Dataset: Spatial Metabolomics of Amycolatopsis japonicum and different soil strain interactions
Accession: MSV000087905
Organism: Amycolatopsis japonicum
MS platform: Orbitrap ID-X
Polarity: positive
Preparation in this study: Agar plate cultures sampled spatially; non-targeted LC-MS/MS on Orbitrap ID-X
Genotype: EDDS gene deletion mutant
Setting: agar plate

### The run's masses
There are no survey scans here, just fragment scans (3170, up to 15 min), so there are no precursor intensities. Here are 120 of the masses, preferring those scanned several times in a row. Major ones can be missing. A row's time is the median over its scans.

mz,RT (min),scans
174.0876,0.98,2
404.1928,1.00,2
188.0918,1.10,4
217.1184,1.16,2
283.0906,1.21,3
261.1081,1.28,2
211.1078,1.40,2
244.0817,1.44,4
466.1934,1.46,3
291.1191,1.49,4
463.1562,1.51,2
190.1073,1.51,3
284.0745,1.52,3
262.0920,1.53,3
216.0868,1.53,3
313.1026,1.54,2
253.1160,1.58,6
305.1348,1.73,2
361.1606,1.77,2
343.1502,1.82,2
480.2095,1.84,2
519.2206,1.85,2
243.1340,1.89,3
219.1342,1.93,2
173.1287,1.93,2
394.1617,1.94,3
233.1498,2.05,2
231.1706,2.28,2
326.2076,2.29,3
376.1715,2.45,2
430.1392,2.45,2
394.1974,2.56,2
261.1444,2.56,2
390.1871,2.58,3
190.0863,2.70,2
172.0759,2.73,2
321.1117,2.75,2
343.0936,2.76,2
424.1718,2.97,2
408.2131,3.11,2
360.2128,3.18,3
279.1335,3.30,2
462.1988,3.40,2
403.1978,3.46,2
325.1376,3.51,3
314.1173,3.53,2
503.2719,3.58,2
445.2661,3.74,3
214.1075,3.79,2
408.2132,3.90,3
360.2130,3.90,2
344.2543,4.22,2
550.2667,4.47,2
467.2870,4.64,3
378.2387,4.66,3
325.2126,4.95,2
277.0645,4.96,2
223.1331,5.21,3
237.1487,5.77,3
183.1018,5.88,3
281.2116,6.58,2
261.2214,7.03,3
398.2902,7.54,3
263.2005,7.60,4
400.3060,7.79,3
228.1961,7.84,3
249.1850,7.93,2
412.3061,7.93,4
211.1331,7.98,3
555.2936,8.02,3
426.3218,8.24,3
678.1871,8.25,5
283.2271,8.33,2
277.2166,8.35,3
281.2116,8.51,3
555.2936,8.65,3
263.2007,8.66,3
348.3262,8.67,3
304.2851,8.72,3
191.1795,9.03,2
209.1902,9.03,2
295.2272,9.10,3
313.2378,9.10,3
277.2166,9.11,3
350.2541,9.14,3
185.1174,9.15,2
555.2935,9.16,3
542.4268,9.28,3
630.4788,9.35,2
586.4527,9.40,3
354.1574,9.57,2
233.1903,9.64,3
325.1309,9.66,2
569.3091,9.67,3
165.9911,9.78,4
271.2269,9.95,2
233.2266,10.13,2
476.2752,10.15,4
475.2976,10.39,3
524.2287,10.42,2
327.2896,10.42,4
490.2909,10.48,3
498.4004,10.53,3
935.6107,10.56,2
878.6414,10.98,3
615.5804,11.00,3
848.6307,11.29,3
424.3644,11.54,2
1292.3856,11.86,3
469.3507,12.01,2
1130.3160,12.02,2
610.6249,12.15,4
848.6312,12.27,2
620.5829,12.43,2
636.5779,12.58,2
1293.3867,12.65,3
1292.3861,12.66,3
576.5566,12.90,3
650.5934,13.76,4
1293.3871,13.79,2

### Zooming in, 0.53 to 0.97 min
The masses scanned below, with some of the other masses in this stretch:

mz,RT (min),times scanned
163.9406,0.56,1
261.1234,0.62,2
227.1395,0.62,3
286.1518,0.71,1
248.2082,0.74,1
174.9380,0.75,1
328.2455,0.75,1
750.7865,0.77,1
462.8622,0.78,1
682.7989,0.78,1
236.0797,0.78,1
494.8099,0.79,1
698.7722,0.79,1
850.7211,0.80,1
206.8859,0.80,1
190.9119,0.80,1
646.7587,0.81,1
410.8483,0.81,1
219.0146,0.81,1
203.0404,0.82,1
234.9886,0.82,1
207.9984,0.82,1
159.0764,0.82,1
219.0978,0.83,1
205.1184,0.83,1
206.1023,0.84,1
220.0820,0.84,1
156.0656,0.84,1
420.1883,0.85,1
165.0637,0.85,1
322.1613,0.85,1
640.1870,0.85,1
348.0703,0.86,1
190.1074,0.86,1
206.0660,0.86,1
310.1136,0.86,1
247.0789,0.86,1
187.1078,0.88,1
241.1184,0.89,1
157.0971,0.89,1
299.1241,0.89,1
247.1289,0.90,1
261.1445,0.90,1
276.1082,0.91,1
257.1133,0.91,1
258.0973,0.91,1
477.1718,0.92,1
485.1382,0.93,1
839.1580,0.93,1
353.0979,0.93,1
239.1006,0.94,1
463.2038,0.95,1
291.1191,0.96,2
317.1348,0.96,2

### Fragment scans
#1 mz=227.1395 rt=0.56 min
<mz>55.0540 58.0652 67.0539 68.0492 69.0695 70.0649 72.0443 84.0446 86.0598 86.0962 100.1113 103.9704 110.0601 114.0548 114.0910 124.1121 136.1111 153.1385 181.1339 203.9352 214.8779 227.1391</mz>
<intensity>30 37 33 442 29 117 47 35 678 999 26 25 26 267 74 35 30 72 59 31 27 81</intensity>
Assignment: Level 3: C11H18N2O3 | [M+H]+ | cyclo(L-Leu-L-4-Hyp) or isomer | CC(C)CC1NC(=O)C2CC(O)CN2C1=O. Belongs to Carboxylic acids and derivatives.
Peak formulas, by exact mass: m/z 227.1391 C11H19N2O3+ (precursor) | m/z 181.1339 C10H17N2O+ (loss of CH2O2) | m/z 153.1385 C9H17N2+ (loss of C2H2O3) | m/z 136.1111 C9H14N+ (loss of C2H5NO3) | m/z 124.1121 C8H14N+ (loss of C3H5NO3) | m/z 114.0910 C6H12NO+ (loss of C5H7NO2) | m/z 114.0548 C5H8NO2+ (loss of C6H11NO) | m/z 86.0962 C5H12N+ (loss of C6H7NO3) | m/z 86.0598 C4H8NO+ (loss of C7H11NO2) | m/z 72.0443 C3H6NO+ (loss of C8H13NO2) | m/z 70.0649 C4H8N+ (loss of C7H11NO3) | m/z 69.0695 C5H9+ (loss of C6H10N2O3) | m/z 68.0492 C4H6N+ (loss of C7H13NO3) | m/z 67.0539 C5H7+ (loss of C6H12N2O3) | m/z 58.0652 C3H8N+ (loss of C8H11NO3)

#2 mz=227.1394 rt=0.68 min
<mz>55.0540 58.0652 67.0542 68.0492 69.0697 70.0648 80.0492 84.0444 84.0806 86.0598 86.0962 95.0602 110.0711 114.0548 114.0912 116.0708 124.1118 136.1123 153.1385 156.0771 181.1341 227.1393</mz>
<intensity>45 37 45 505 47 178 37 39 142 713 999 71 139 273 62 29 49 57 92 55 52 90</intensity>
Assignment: Level 3: C11H18N2O3 | [M+H]+ | cyclo(L-Leu-L-4-Hyp) or isomer | CC(C)CC1NC(=O)C2CC(O)CN2C1=O. (Organic acids and derivatives / Carboxylic acids and derivatives).
Peak formulas, by exact mass: m/z 227.1393 C11H19N2O3+ (precursor) | m/z 181.1341 C10H17N2O+ (loss of CH2O2) | m/z 153.1385 C9H17N2+ (loss of C2H2O3) | m/z 136.1123 C9H14N+ (loss of C2H5NO3) | m/z 124.1118 C8H14N+ (loss of C3H5NO3) | m/z 114.0912 C6H12NO+ (loss of C5H7NO2) | m/z 114.0548 C5H8NO2+ (loss of C6H11NO) | m/z 86.0962 C5H12N+ (loss of C6H7NO3) | m/z 86.0598 C4H8NO+ (loss of C7H11NO2) | m/z 80.0492 C5H6N+ (loss of C6H13NO3) | m/z 70.0648 C4H8N+ (loss of C7H11NO3) | m/z 69.0697 C5H9+ (loss of C6H10N2O3) | m/z 68.0492 C4H6N+ (loss of C7H13NO3) | m/z 67.0542 C5H7+ (loss of C6H12N2O3) | m/z 58.0652 C3H8N+ (loss of C8H11NO3)

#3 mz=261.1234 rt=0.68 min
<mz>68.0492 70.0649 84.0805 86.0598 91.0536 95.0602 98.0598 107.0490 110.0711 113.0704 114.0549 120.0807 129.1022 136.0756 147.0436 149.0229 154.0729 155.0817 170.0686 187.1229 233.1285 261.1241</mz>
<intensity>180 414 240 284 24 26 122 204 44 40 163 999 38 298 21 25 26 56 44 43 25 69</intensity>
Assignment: The ion is C14H17N2O3+. (p = 1.00). Likely class: Carboxylic acids and derivatives.
Peak formulas, by exact mass: m/z 261.1241 C14H17N2O3+ (precursor) | m/z 187.1229 C12H15N2+ (loss of C2H2O3) | m/z 155.0817 C7H11N2O2+ (loss of C7H6O) | m/z 136.0756 C8H10NO+ (loss of C6H7NO2) | m/z 120.0807 C8H10N+ (loss of C6H7NO3) | m/z 114.0549 C5H8NO2+ (loss of C9H9NO) | m/z 107.0490 C7H7O+ (loss of C7H10N2O2) | m/z 98.0598 C5H8NO+ (loss of C9H9NO2) | m/z 86.0598 C4H8NO+ (loss of C10H9NO2) | m/z 84.0805 C5H10N+ (loss of C9H7NO3) | m/z 70.0649 C4H8N+ (loss of C10H9NO3) | m/z 68.0492 C4H6N+ (loss of C10H11NO3)

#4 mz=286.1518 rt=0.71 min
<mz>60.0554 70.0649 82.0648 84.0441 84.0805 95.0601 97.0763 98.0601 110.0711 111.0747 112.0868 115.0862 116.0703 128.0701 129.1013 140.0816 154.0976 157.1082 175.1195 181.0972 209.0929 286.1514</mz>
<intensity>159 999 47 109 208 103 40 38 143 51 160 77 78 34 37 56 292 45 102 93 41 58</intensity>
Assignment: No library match. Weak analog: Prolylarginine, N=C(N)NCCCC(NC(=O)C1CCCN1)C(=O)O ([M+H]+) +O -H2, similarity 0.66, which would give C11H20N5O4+. Ranked ion formulas (unconfirmed): C11H20N5O4+, score 0.10. Small ions: 154.0976 C7H12N3O+, 140.0816 C6H10N3O+, 116.0703 C5H10NO2+, 115.0862 C5H11N2O+, 112.0868 C5H10N3+, 110.0711 C5H8N3+, 95.0601 C5H7N2+, 84.0805 C5H10N+, 84.0441 C4H6NO+, 70.0649 C4H8N+.

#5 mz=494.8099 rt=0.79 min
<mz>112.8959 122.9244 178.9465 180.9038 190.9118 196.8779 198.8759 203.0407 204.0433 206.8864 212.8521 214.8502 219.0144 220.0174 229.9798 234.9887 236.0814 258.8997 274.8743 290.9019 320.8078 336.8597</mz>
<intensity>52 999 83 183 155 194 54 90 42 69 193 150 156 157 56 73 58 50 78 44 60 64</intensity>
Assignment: Reads as inorganic or metal-containing ion. (p = 0.65)

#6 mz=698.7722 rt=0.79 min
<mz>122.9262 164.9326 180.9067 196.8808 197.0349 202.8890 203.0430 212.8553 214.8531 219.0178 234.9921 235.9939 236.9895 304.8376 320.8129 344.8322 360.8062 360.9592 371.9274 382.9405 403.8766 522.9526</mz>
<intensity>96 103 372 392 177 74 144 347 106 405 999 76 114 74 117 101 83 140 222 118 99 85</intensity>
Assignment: Reads as inorganic or metal-containing ion. (p = 0.65)

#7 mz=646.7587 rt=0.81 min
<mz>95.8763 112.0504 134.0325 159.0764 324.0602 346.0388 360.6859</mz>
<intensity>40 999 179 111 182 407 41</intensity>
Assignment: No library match. Formula: undetermined. Small ions: 159.0764 C6H11N2O3+, 112.0504 C4H6N3O+.

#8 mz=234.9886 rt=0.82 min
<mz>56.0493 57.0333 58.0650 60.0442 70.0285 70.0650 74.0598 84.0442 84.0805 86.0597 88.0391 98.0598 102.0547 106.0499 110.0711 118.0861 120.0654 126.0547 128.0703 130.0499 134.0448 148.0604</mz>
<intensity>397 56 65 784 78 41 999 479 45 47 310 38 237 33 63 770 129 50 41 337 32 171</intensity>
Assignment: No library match. Formula: undetermined. Small ions: 57.0333 C3H5O+.

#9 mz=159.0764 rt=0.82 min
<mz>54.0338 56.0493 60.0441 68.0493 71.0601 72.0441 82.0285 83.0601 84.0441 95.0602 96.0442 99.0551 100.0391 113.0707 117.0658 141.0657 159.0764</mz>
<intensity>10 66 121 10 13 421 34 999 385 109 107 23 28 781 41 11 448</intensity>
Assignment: [M+H]+, C6H10N2O3, CC1=NC(C(=O)O)C(O)CN1, 5-hydroxyectoine [level 2]. (Carboxylic acids and derivatives).
Peak formulas, by exact mass: m/z 159.0764 C6H11N2O3+ (precursor) | m/z 141.0657 C6H9N2O2+ (loss of H2O) | m/z 117.0658 C4H9N2O2+ (loss of C2H2O) | m/z 113.0707 C5H9N2O+ (loss of CH2O2) | m/z 100.0391 C4H6NO2+ (loss of C2H5NO) | m/z 99.0551 C4H7N2O+ (loss of C2H4O2) | m/z 96.0442 C5H6NO+ (loss of CH5NO2) | m/z 95.0602 C5H7N2+ (loss of CH2O2 + H2O) | m/z 84.0441 C4H6NO+ (loss of C2H5NO2) | m/z 83.0601 C4H7N2+ (loss of C2H4O3) | m/z 72.0441 C3H6NO+ (loss of C3H5NO2) | m/z 60.0441 C2H6NO+ (loss of C4H5NO2) | m/z 56.0493 C3H6N+ (loss of C3H5NO3)

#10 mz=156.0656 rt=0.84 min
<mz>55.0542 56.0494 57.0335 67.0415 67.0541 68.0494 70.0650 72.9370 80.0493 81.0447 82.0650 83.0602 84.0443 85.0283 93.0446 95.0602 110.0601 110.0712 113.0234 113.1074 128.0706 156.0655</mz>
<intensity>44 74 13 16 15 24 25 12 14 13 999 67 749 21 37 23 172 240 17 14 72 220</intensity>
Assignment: The ion is C7H10NO3+. (p = 0.99).
Peak formulas, by exact mass: m/z 156.0655 C7H10NO3+ (precursor) | m/z 128.0706 C6H10NO2+ (loss of CO) | m/z 110.0601 C6H8NO+ (loss of CH2O2) | m/z 84.0443 C4H6NO+ (loss of C3H4O2) | m/z 82.0650 C5H8N+ (loss of C2H2O3) | m/z 56.0494 C3H6N+ (loss of C4H4O3) | m/z 55.0542 C4H7+ (loss of C3H3NO3)

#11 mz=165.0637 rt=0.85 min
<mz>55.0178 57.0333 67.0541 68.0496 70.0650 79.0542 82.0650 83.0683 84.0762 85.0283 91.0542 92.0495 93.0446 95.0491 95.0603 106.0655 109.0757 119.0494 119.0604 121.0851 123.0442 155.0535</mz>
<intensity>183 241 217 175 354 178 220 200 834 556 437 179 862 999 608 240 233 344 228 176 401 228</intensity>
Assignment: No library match. Formula: undetermined. Small ions: 109.0757 C6H9N2+, 95.0603 C5H7N2+, 95.0491 C6H7O+, 93.0446 C5H5N2+, 85.0283 C4H5O2+, 82.0650 C5H8N+, 70.0650 C4H8N+, 68.0496 C4H6N+, 67.0541 C5H7+, 57.0333 C3H5O+, 55.0178 C3H3O+.

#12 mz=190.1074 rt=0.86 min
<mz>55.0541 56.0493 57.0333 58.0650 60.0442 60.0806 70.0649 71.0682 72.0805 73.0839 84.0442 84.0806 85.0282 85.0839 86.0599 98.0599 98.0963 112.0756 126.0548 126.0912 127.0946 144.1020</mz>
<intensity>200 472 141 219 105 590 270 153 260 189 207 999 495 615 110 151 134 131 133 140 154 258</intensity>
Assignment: The ion is C8H16NO4+. (p = 0.99).
Peak formulas, by exact mass: m/z 144.1020 C7H14NO2+ (loss of CH2O2) | m/z 126.0912 C7H12NO+ (loss of CH2O2 + H2O) | m/z 126.0548 C6H8NO2+ | m/z 112.0756 C6H10NO+ (loss of C2H6O3) | m/z 98.0963 C6H12N+ (loss of C2H4O4) | m/z 98.0599 C5H8NO+ (loss of C3H8O3) | m/z 86.0599 C4H8NO+ (loss of C4H8O3) | m/z 85.0282 C4H5O2+ (loss of C4H11NO2) | m/z 84.0806 C5H10N+ (loss of C3H6O4) | m/z 84.0442 C4H6NO+ (loss of C4H10O3) | m/z 72.0805 C4H10N+ (loss of C4H6O4) | m/z 70.0649 C4H8N+ (loss of C4H8O4) | m/z 60.0806 C3H10N+ (loss of C5H6O4) | m/z 60.0442 C2H6NO+ (loss of C6H10O3) | m/z 58.0650 C3H8N+ (loss of C5H8O4) | m/z 57.0333 C3H5O+ (loss of C5H11NO3) | m/z 56.0493 C3H6N+ (loss of C5H10O4) | m/z 55.0541 C4H7+ (loss of C4H9NO4)

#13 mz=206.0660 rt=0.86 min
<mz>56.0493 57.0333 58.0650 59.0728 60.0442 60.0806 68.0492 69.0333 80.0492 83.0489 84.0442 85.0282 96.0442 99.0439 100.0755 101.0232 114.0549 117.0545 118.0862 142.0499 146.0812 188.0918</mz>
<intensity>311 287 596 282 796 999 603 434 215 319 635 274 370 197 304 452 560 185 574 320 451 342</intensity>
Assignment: C7H12NO6+; most likely C7H11NO6 as [M+H]+. No structure assigned. (p = 0.84).
Ranked candidates for C7H11NO6 [M+H]+: Succinylserine, O=C(O)CCC(=O)NC(CO)C(=O)O (0.21) | O=C(O)C1CC(O)C(O)C(C(=O)O)N1 (in silico) (0.03) | other (0.76)
Peak formulas, by exact mass: m/z 142.0499 C6H8NO3+ (loss of CH2O2 + H2O) | m/z 118.0862 C5H12NO2+ (loss of C2O4) | m/z 117.0545 C5H9O3+ (loss of C2H3NO3) | m/z 114.0549 C5H8NO2+ (loss of C2H4O4) | m/z 101.0232 C4H5O3+ (loss of C3H7NO3) | m/z 100.0755 C5H10NO+ (loss of C2H2O5) | m/z 99.0439 C5H7O2+ (loss of C2H5NO4) | m/z 96.0442 C5H6NO+ (loss of C2H6O5) | m/z 85.0282 C4H5O2+ (loss of C3H7NO4) | m/z 84.0442 C4H6NO+ (loss of C3H6O5) | m/z 83.0489 C5H7O+ (loss of C2H5NO5) | m/z 80.0492 C5H6N+ (loss of C2H6O6) | m/z 69.0333 C4H5O+ (loss of C3H7NO5) | m/z 68.0492 C4H6N+ (loss of C3H6O6) | m/z 60.0806 C3H10N+ (loss of C4H2O6) | m/z 60.0442 C2H6NO+ (loss of C5H6O5) | m/z 58.0650 C3H8N+ (loss of C4H4O6) | m/z 57.0333 C3H5O+ (loss of C4H7NO5) | m/z 56.0493 C3H6N+ (loss of C4H6O6)

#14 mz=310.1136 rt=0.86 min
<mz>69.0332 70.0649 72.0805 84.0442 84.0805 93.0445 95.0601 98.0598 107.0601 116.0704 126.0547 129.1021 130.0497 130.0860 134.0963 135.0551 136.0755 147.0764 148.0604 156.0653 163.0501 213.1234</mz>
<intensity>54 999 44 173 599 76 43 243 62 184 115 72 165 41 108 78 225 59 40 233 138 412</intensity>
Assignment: C11H20NO9+; most likely C11H19NO9 as [M+H]+. No structure assigned. (p = 0.88). Likely class: Carboxylic acids and derivatives. This scan alone may not settle the call.
Ranked candidates for C11H19NO9 [M+H]+: O=C(O)CCC(NCC(=O)C(O)C(O)C(O)CO)C(=O)O (0.28) | other (0.72)
Peak formulas, by exact mass: m/z 156.0653 C7H10NO3+ (loss of C4H10O6) | m/z 148.0604 C5H10NO4+ (loss of C6H10O5) | m/z 136.0755 C8H10NO+ | m/z 134.0963 C9H12N+ | m/z 130.0860 C6H12NO2+ (loss of C5H8O7) | m/z 130.0497 C5H8NO3+ (loss of C6H12O6) | m/z 126.0547 C6H8NO2+ (loss of C5H12O7) | m/z 116.0704 C5H10NO2+ (loss of C6H10O7) | m/z 98.0598 C5H8NO+ | m/z 84.0805 C5H10N+ | m/z 84.0442 C4H6NO+ | m/z 72.0805 C4H10N+ | m/z 70.0649 C4H8N+ | m/z 69.0332 C4H5O+

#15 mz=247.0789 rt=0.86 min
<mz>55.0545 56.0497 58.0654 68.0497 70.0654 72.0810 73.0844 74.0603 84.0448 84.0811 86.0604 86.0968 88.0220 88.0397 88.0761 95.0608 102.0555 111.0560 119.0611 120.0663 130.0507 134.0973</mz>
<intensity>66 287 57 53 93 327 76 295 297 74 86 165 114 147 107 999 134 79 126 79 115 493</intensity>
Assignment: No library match. Formula: undetermined. Small ions: 95.0608 C5H7N2+, 88.0761 C4H10NO+, 88.0397 C3H6NO2+, 86.0604 C4H8NO+, 84.0811 C5H10N+, 84.0448 C4H6NO+, 74.0603 C3H8NO+, 72.0810 C4H10N+, 70.0654 C4H8N+, 68.0497 C4H6N+, 58.0654 C3H8N+, 56.0497 C3H6N+, 55.0545 C4H7+.

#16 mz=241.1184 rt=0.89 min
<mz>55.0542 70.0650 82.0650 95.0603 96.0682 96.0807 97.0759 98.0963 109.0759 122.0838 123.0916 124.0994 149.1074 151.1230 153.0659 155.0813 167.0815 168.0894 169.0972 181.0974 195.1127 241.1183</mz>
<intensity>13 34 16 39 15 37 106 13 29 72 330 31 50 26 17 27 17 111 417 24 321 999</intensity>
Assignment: The ion is C11H17N2O4+. (p = 0.99).
Peak formulas, by exact mass: m/z 241.1183 C11H17N2O4+ (precursor) | m/z 195.1127 C10H15N2O2+ (loss of CH2O2) | m/z 181.0974 C9H13N2O2+ (loss of C2H4O2) | m/z 169.0972 C8H13N2O2+ (loss of C3H4O2) | m/z 168.0894 C8H12N2O2+• | m/z 167.0815 C8H11N2O2+ (loss of C3H6O2) | m/z 155.0813 C7H11N2O2+ (loss of C4H6O2) | m/z 151.1230 C9H15N2+ (loss of C2H2O4) | m/z 149.1074 C9H13N2+ (loss of C2H4O4) | m/z 123.0916 C7H11N2+ (loss of C4H6O4) | m/z 122.0838 C7H10N2+• | m/z 109.0759 C6H9N2+ (loss of C5H8O4) | m/z 97.0759 C5H9N2+ (loss of C6H8O4) | m/z 96.0807 C6H10N+ (loss of C5H7NO4) | m/z 95.0603 C5H7N2+ (loss of C6H10O4) | m/z 70.0650 C4H8N+ (loss of C7H9NO4)

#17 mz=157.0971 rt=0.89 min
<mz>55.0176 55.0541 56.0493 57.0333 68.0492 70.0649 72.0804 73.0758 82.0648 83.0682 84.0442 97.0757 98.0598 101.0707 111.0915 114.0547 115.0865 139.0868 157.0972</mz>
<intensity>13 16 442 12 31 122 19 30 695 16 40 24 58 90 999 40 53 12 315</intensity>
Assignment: The ion is C7H13N2O2+. (p = 1.00). Likely class: Carboxylic acids and derivatives. Possibly formed in the source.
Peak formulas, by exact mass: m/z 157.0972 C7H13N2O2+ (precursor) | m/z 115.0865 C5H11N2O+ (loss of C2H2O) | m/z 114.0547 C5H8NO2+ (loss of C2H5N) | m/z 111.0915 C6H11N2+ (loss of CH2O2) | m/z 101.0707 C4H9N2O+ (loss of C3H4O) | m/z 98.0598 C5H8NO+ (loss of C2H5NO) | m/z 82.0648 C5H8N+ (loss of C2H5NO2) | m/z 70.0649 C4H8N+ (loss of C3H5NO2) | m/z 56.0493 C3H6N+ (loss of C4H7NO2)

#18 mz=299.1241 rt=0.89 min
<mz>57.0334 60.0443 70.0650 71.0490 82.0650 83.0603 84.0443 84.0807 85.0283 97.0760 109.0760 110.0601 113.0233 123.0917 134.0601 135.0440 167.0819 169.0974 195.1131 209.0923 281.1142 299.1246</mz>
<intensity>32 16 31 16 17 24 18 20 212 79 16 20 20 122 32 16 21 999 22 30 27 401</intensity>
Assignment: The ion is C13H19N2O6+. (p = 1.00). Likely class: Carboxylic acids and derivatives.
Peak formulas, by exact mass: m/z 299.1246 C13H19N2O6+ (precursor) | m/z 169.0974 C8H13N2O2+ (loss of C5H6O4) | m/z 123.0917 C7H11N2+ (loss of C6H8O6) | m/z 97.0760 C5H9N2+ | m/z 85.0283 C4H5O2+

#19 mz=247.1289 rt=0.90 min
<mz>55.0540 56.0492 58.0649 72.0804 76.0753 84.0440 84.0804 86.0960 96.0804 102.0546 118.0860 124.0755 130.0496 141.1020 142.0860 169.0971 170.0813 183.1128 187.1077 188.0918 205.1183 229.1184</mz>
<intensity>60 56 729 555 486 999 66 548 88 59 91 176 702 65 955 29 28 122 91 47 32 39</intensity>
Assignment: C10H19N2O5+; most likely C10H18N2O5 as [M+H]+. No structure assigned. (p = 1.00). Likely class: Carboxylic acids and derivatives.
Peak formulas, by exact mass: m/z 188.0918 C8H14NO4+ (loss of C2H5NO) | m/z 187.1077 C8H15N2O3+ (loss of C2H4O2) | m/z 183.1128 C9H15N2O2+ (loss of CH2O2 + H2O) | m/z 142.0860 C7H12NO2+ (loss of C3H7NO3) | m/z 141.1020 C7H13N2O+ (loss of C3H6O4) | m/z 130.0496 C5H8NO3+ (loss of C5H11NO2) | m/z 124.0755 C7H10NO+ (loss of C3H9NO4) | m/z 118.0860 C5H12NO2+ (loss of C5H7NO3) | m/z 102.0546 C4H8NO2+ (loss of C6H11NO3) | m/z 96.0804 C6H10N+ (loss of C4H9NO5) | m/z 86.0960 C5H12N+ (loss of C5H7NO5) | m/z 84.0804 C5H10N+ (loss of C5H9NO5) | m/z 84.0440 C4H6NO+ (loss of C6H13NO4) | m/z 76.0753 C3H10NO+ (loss of C7H9NO4) | m/z 72.0804 C4H10N+ (loss of C6H9NO5) | m/z 58.0649 C3H8N+ (loss of C7H11NO5) | m/z 56.0492 C3H6N+ (loss of C7H13NO5) | m/z 55.0540 C4H7+ (loss of C6H12N2O5)

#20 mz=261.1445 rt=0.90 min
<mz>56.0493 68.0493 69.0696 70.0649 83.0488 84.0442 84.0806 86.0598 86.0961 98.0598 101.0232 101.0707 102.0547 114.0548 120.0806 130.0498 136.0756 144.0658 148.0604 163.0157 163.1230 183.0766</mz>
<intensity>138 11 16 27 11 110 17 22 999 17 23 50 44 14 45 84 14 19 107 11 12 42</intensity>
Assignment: Tentative: Leu-Glu (C11H20N2O5, [M+H]+), O=C(O)C(CCC(=O)O)NC(=O)C(N)CC(C)C, or a close isomer. Alternative with the same formula: Isoleucylglutamate (CCC(C)C(N)C(=O)NC(CCC(=O)O)C(=O)O). Belongs to Carboxylic acids and derivatives.
Peak formulas, by exact mass: m/z 148.0604 C5H10NO4+ (loss of C6H11NO) | m/z 136.0756 C8H10NO+ | m/z 130.0498 C5H8NO3+ (loss of C6H13NO2) | m/z 102.0547 C4H8NO2+ (loss of C7H13NO3) | m/z 86.0961 C5H12N+ (loss of C6H9NO5) | m/z 84.0806 C5H10N+ (loss of C6H11NO5) | m/z 84.0442 C4H6NO+ (loss of C7H15NO4) | m/z 70.0649 C4H8N+ (loss of C7H13NO5) | m/z 69.0696 C5H9+ (loss of C6H12N2O5)

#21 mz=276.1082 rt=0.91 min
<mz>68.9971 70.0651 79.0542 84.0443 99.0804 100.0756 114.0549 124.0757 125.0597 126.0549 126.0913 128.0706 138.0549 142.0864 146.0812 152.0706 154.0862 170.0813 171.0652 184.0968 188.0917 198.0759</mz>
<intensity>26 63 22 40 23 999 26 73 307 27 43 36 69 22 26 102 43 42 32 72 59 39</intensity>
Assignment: The ion is C11H18NO7+. (p = 0.95).
Peak formulas, by exact mass: m/z 188.0917 C8H14NO4+ (loss of C3H4O3) | m/z 184.0968 C9H14NO3+ (loss of C2H4O4) | m/z 170.0813 C8H12NO3+ (loss of C3H6O4) | m/z 154.0862 C8H12NO2+ (loss of C3H6O5) | m/z 152.0706 C8H10NO2+ (loss of C3H8O5) | m/z 138.0549 C7H8NO2+ (loss of C4H10O5) | m/z 126.0913 C7H12NO+ (loss of C4H6O6) | m/z 125.0597 C7H9O2+ (loss of C4H9NO5) | m/z 124.0757 C7H10NO+ (loss of C4H8O6) | m/z 100.0756 C5H10NO+ (loss of C6H8O6) | m/z 84.0443 C4H6NO+ (loss of C7H12O6) | m/z 70.0651 C4H8N+

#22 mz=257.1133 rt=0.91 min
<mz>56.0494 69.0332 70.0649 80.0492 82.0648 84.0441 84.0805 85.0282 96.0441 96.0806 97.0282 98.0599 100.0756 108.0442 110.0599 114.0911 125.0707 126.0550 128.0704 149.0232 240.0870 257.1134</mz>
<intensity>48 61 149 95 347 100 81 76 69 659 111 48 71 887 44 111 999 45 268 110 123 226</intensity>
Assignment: The ion is C11H17N2O5+. (p = 1.00).
Ranked candidates for C11H16N2O5 [M+H]+: 1-(beta-Ribofuranosyl)-1,4-dihydronicotinamide, NC(=O)C1=CN(C2OC(CO)C(O)C2O)C=CC1 (0.52) | other (0.48)
Peak formulas, by exact mass: m/z 257.1134 C11H17N2O5+ (precursor) | m/z 240.0870 C11H14NO5+ (loss of NH3) | m/z 149.0232 C8H5O3+ | m/z 128.0704 C6H10NO2+ (loss of C5H7NO3) | m/z 126.0550 C6H8NO2+ (loss of C5H9NO3) | m/z 125.0707 C6H9N2O+ (loss of C5H8O4) | m/z 114.0911 C6H12NO+ (loss of C5H5NO4) | m/z 110.0599 C6H8NO+ (loss of C5H9NO4) | m/z 108.0442 C6H6NO+ (loss of C5H11NO4) | m/z 100.0756 C5H10NO+ (loss of C6H7NO4) | m/z 98.0599 C5H8NO+ (loss of C6H9NO4) | m/z 97.0282 C5H5O2+ (loss of C6H12N2O3) | m/z 96.0806 C6H10N+ (loss of C5H7NO5) | m/z 96.0441 C5H6NO+ (loss of C6H11NO4) | m/z 85.0282 C4H5O2+ (loss of C7H12N2O3) | m/z 84.0805 C5H10N+ (loss of C6H7NO5) | m/z 84.0441 C4H6NO+ (loss of C7H11NO4) | m/z 82.0648 C5H8N+ (loss of C6H9NO5) | m/z 80.0492 C5H6N+ (loss of C6H11NO5) | m/z 70.0649 C4H8N+ (loss of C7H9NO5) | m/z 69.0332 C4H5O+ (loss of C7H12N2O4) | m/z 56.0494 C3H6N+

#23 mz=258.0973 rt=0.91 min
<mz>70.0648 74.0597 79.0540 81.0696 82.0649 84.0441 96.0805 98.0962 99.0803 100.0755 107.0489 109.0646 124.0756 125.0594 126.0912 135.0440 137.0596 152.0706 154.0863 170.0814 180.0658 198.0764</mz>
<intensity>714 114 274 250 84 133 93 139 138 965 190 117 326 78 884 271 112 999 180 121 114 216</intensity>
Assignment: The ion is C11H16NO6+. (p = 0.99).
Peak formulas, by exact mass: m/z 198.0764 C9H12NO4+ (loss of C2H4O2) | m/z 180.0658 C9H10NO3+ (loss of C2H6O3) | m/z 170.0814 C8H12NO3+ (loss of C3H4O3) | m/z 154.0863 C8H12NO2+ (loss of C3H4O4) | m/z 152.0706 C8H10NO2+ (loss of C3H6O4) | m/z 137.0596 C8H9O2+ (loss of C3H7NO4) | m/z 135.0440 C8H7O2+ (loss of C3H9NO4) | m/z 126.0912 C7H12NO+ (loss of C4H4O5) | m/z 125.0594 C7H9O2+ (loss of C4H7NO4) | m/z 124.0756 C7H10NO+ (loss of C4H6O5) | m/z 109.0646 C7H9O+ (loss of C4H7NO5) | m/z 107.0489 C7H7O+ (loss of C4H9NO5) | m/z 100.0755 C5H10NO+ (loss of C6H6O5) | m/z 99.0803 C6H11O+ (loss of C5H5NO5) | m/z 98.0962 C6H12N+ (loss of C5H4O6) | m/z 96.0805 C6H10N+ (loss of C5H6O6) | m/z 84.0441 C4H6NO+ (loss of C7H10O5) | m/z 82.0649 C5H8N+ (loss of C6H8O6) | m/z 81.0696 C6H9+ (loss of C5H7NO6) | m/z 79.0540 C6H7+ (loss of C5H9NO6) | m/z 74.0597 C3H8NO+ (loss of C8H8O5) | m/z 70.0648 C4H8N+ (loss of C7H8O6)

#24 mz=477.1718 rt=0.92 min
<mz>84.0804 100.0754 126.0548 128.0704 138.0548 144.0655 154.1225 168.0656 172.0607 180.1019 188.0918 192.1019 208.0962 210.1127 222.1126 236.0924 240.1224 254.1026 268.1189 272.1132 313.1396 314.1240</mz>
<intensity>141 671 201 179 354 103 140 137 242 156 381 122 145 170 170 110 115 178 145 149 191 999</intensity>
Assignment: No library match. Ranked ion formulas (unconfirmed): C19H29N2O12+, score 0.86. Assuming C19H29N2O12+: assigned ions: 314.1240 C14H20NO7+, 313.1396 C14H21N2O6+, 272.1132 C12H18NO6+, 254.1026 C12H16NO5+, 240.1224 C12H18NO4+, 236.0924 C12H14NO4+, 222.1126 C12H16NO3+, 210.1127 C11H16NO3+, 208.0962 C11H14NO3+, 192.1019 C11H14NO2+, 188.0918 C8H14NO4+, 180.1019 C10H14NO2+, 172.0607 C7H10NO4+, 168.0656 C8H10NO3+, 154.1225 C9H16NO+, 144.0655 C6H10NO3+, 138.0548 C7H8NO2+, 128.0704 C6H10NO2+, 126.0548 C6H8NO2+, 100.0754 C5H10NO+, 84.0804 C5H10N+.

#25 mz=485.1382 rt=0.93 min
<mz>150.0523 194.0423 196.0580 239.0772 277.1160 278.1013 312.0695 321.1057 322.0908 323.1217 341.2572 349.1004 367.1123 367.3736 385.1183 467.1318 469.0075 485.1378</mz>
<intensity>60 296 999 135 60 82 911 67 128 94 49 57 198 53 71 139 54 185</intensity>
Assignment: C18H26N2NaO12+; most likely C18H26N2O12 as [M+Na]+. No structure assigned. This ion alone may not settle the call. (p = 0.75).
Peak formulas, by exact mass: m/z 485.1378 C18H26N2NaO12+ (precursor) | m/z 367.1123 C16H19N2O8+ | m/z 349.1004 C14H18N2NaO7+ (loss of C4H8O5) | m/z 323.1217 C13H20N2NaO6+ (loss of C5H6O6) | m/z 322.0908 C15H16NO7+ | m/z 321.1057 C13H18N2NaO6+ (loss of C5H8O6) | m/z 312.0695 C11H15NNaO8+ (loss of C7H11NO4) | m/z 278.1013 C14H16NO5+ | m/z 277.1160 C12H18N2NaO4+ | m/z 196.0580 C7H11NNaO4+ | m/z 194.0423 C7H9NNaO4+ | m/z 150.0523 C6H9NNaO2+

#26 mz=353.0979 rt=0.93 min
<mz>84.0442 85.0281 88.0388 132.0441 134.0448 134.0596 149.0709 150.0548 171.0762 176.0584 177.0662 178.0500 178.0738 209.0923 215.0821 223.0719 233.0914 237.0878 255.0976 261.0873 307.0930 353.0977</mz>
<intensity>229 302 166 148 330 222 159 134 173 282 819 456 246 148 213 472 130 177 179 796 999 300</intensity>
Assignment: The ion is C15H17N2O8+. (p = 0.92).
Peak formulas, by exact mass: m/z 353.0977 C15H17N2O8+ (precursor) | m/z 307.0930 C14H15N2O6+ (loss of CH2O2) | m/z 261.0873 C13H13N2O4+ (loss of C2H4O4) | m/z 255.0976 C11H15N2O5+ (loss of C4H2O3) | m/z 233.0914 C12H13N2O3+ (loss of C3H4O5) | m/z 223.0719 C10H11N2O4+ (loss of C5H6O4) | m/z 215.0821 C12H11N2O2+ (loss of C3H6O6) | m/z 209.0923 C10H13N2O3+ (loss of C5H4O5) | m/z 178.0738 C9H10N2O2+• | m/z 178.0500 C9H8NO3+ (loss of C6H9NO5) | m/z 177.0662 C9H9N2O2+ (loss of C6H8O6) | m/z 176.0584 C9H8N2O2+• | m/z 171.0762 C7H11N2O3+ (loss of C8H6O5) | m/z 150.0548 C8H8NO2+ | m/z 149.0709 C8H9N2O+ | m/z 134.0596 C8H8NO+ | m/z 134.0448 C4H8NO4+ | m/z 132.0441 C8H6NO+ | m/z 88.0388 C3H6NO2+ | m/z 85.0281 C4H5O2+ | m/z 84.0442 C4H6NO+

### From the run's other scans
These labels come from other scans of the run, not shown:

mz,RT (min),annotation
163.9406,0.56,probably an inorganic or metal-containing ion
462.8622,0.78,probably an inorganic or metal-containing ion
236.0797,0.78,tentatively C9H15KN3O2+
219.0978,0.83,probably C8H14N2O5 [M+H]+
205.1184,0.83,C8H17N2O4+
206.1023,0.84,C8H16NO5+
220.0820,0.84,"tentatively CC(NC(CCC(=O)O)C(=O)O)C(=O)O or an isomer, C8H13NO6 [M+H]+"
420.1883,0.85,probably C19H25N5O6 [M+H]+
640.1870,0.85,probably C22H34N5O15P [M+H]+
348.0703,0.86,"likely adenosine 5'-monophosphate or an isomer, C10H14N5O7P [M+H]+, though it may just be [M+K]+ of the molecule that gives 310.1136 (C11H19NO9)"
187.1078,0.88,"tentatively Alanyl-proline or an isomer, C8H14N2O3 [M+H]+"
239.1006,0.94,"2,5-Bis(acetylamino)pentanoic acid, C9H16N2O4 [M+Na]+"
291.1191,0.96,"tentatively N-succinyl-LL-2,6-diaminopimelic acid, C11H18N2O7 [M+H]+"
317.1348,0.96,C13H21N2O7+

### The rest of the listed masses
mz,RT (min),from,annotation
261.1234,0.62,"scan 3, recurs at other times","C14H17N2O3+ (perhaps background, or a peak's tail)"
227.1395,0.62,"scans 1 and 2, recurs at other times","tentatively cyclo(L-Leu-L-4-Hyp) or an isomer, C11H18N2O3 [M+H]+ (perhaps background, or a peak's tail)"
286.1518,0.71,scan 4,no label
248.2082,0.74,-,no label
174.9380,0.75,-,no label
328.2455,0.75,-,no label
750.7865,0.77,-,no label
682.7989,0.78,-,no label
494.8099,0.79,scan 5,probably an inorganic or metal-containing ion
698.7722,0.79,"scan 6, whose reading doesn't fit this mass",no label
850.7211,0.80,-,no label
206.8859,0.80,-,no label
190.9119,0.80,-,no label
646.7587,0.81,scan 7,no label
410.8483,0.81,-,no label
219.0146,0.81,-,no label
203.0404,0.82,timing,probably [M+2Na-H]+ of the molecule that gives 159.0764 (putatively 5-hydroxyectoine)
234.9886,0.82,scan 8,no label
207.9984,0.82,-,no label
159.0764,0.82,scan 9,"putatively 5-hydroxyectoine, C6H10N2O3 [M+H]+"
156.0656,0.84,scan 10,C7H10NO3+
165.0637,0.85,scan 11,no label
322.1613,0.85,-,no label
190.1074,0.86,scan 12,C8H16NO4+
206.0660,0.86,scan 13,probably C7H11NO6 [M+H]+
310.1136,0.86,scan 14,probably C11H19NO9 [M+H]+
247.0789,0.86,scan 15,no label
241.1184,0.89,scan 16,C11H17N2O4+
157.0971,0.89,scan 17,C7H13N2O2+
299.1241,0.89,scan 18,C13H19N2O6+
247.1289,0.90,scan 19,probably C10H18N2O5 [M+H]+
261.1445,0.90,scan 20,"tentatively Leu-Glu or an isomer, C11H20N2O5 [M+H]+"
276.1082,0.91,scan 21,C11H18NO7+
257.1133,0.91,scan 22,C11H17N2O5+
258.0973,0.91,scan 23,C11H16NO6+
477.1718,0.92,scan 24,no label
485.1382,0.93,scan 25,probably C18H26N2O12 [M+Na]+
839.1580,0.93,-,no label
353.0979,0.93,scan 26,C15H17N2O8+
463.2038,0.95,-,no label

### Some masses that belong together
- At 0.82 min, 2 masses probably come from one molecule, putatively 5-hydroxyectoine (C6H10N2O3): 159.0764 [M+H]+ and 203.0404 [M+2Na-H]+.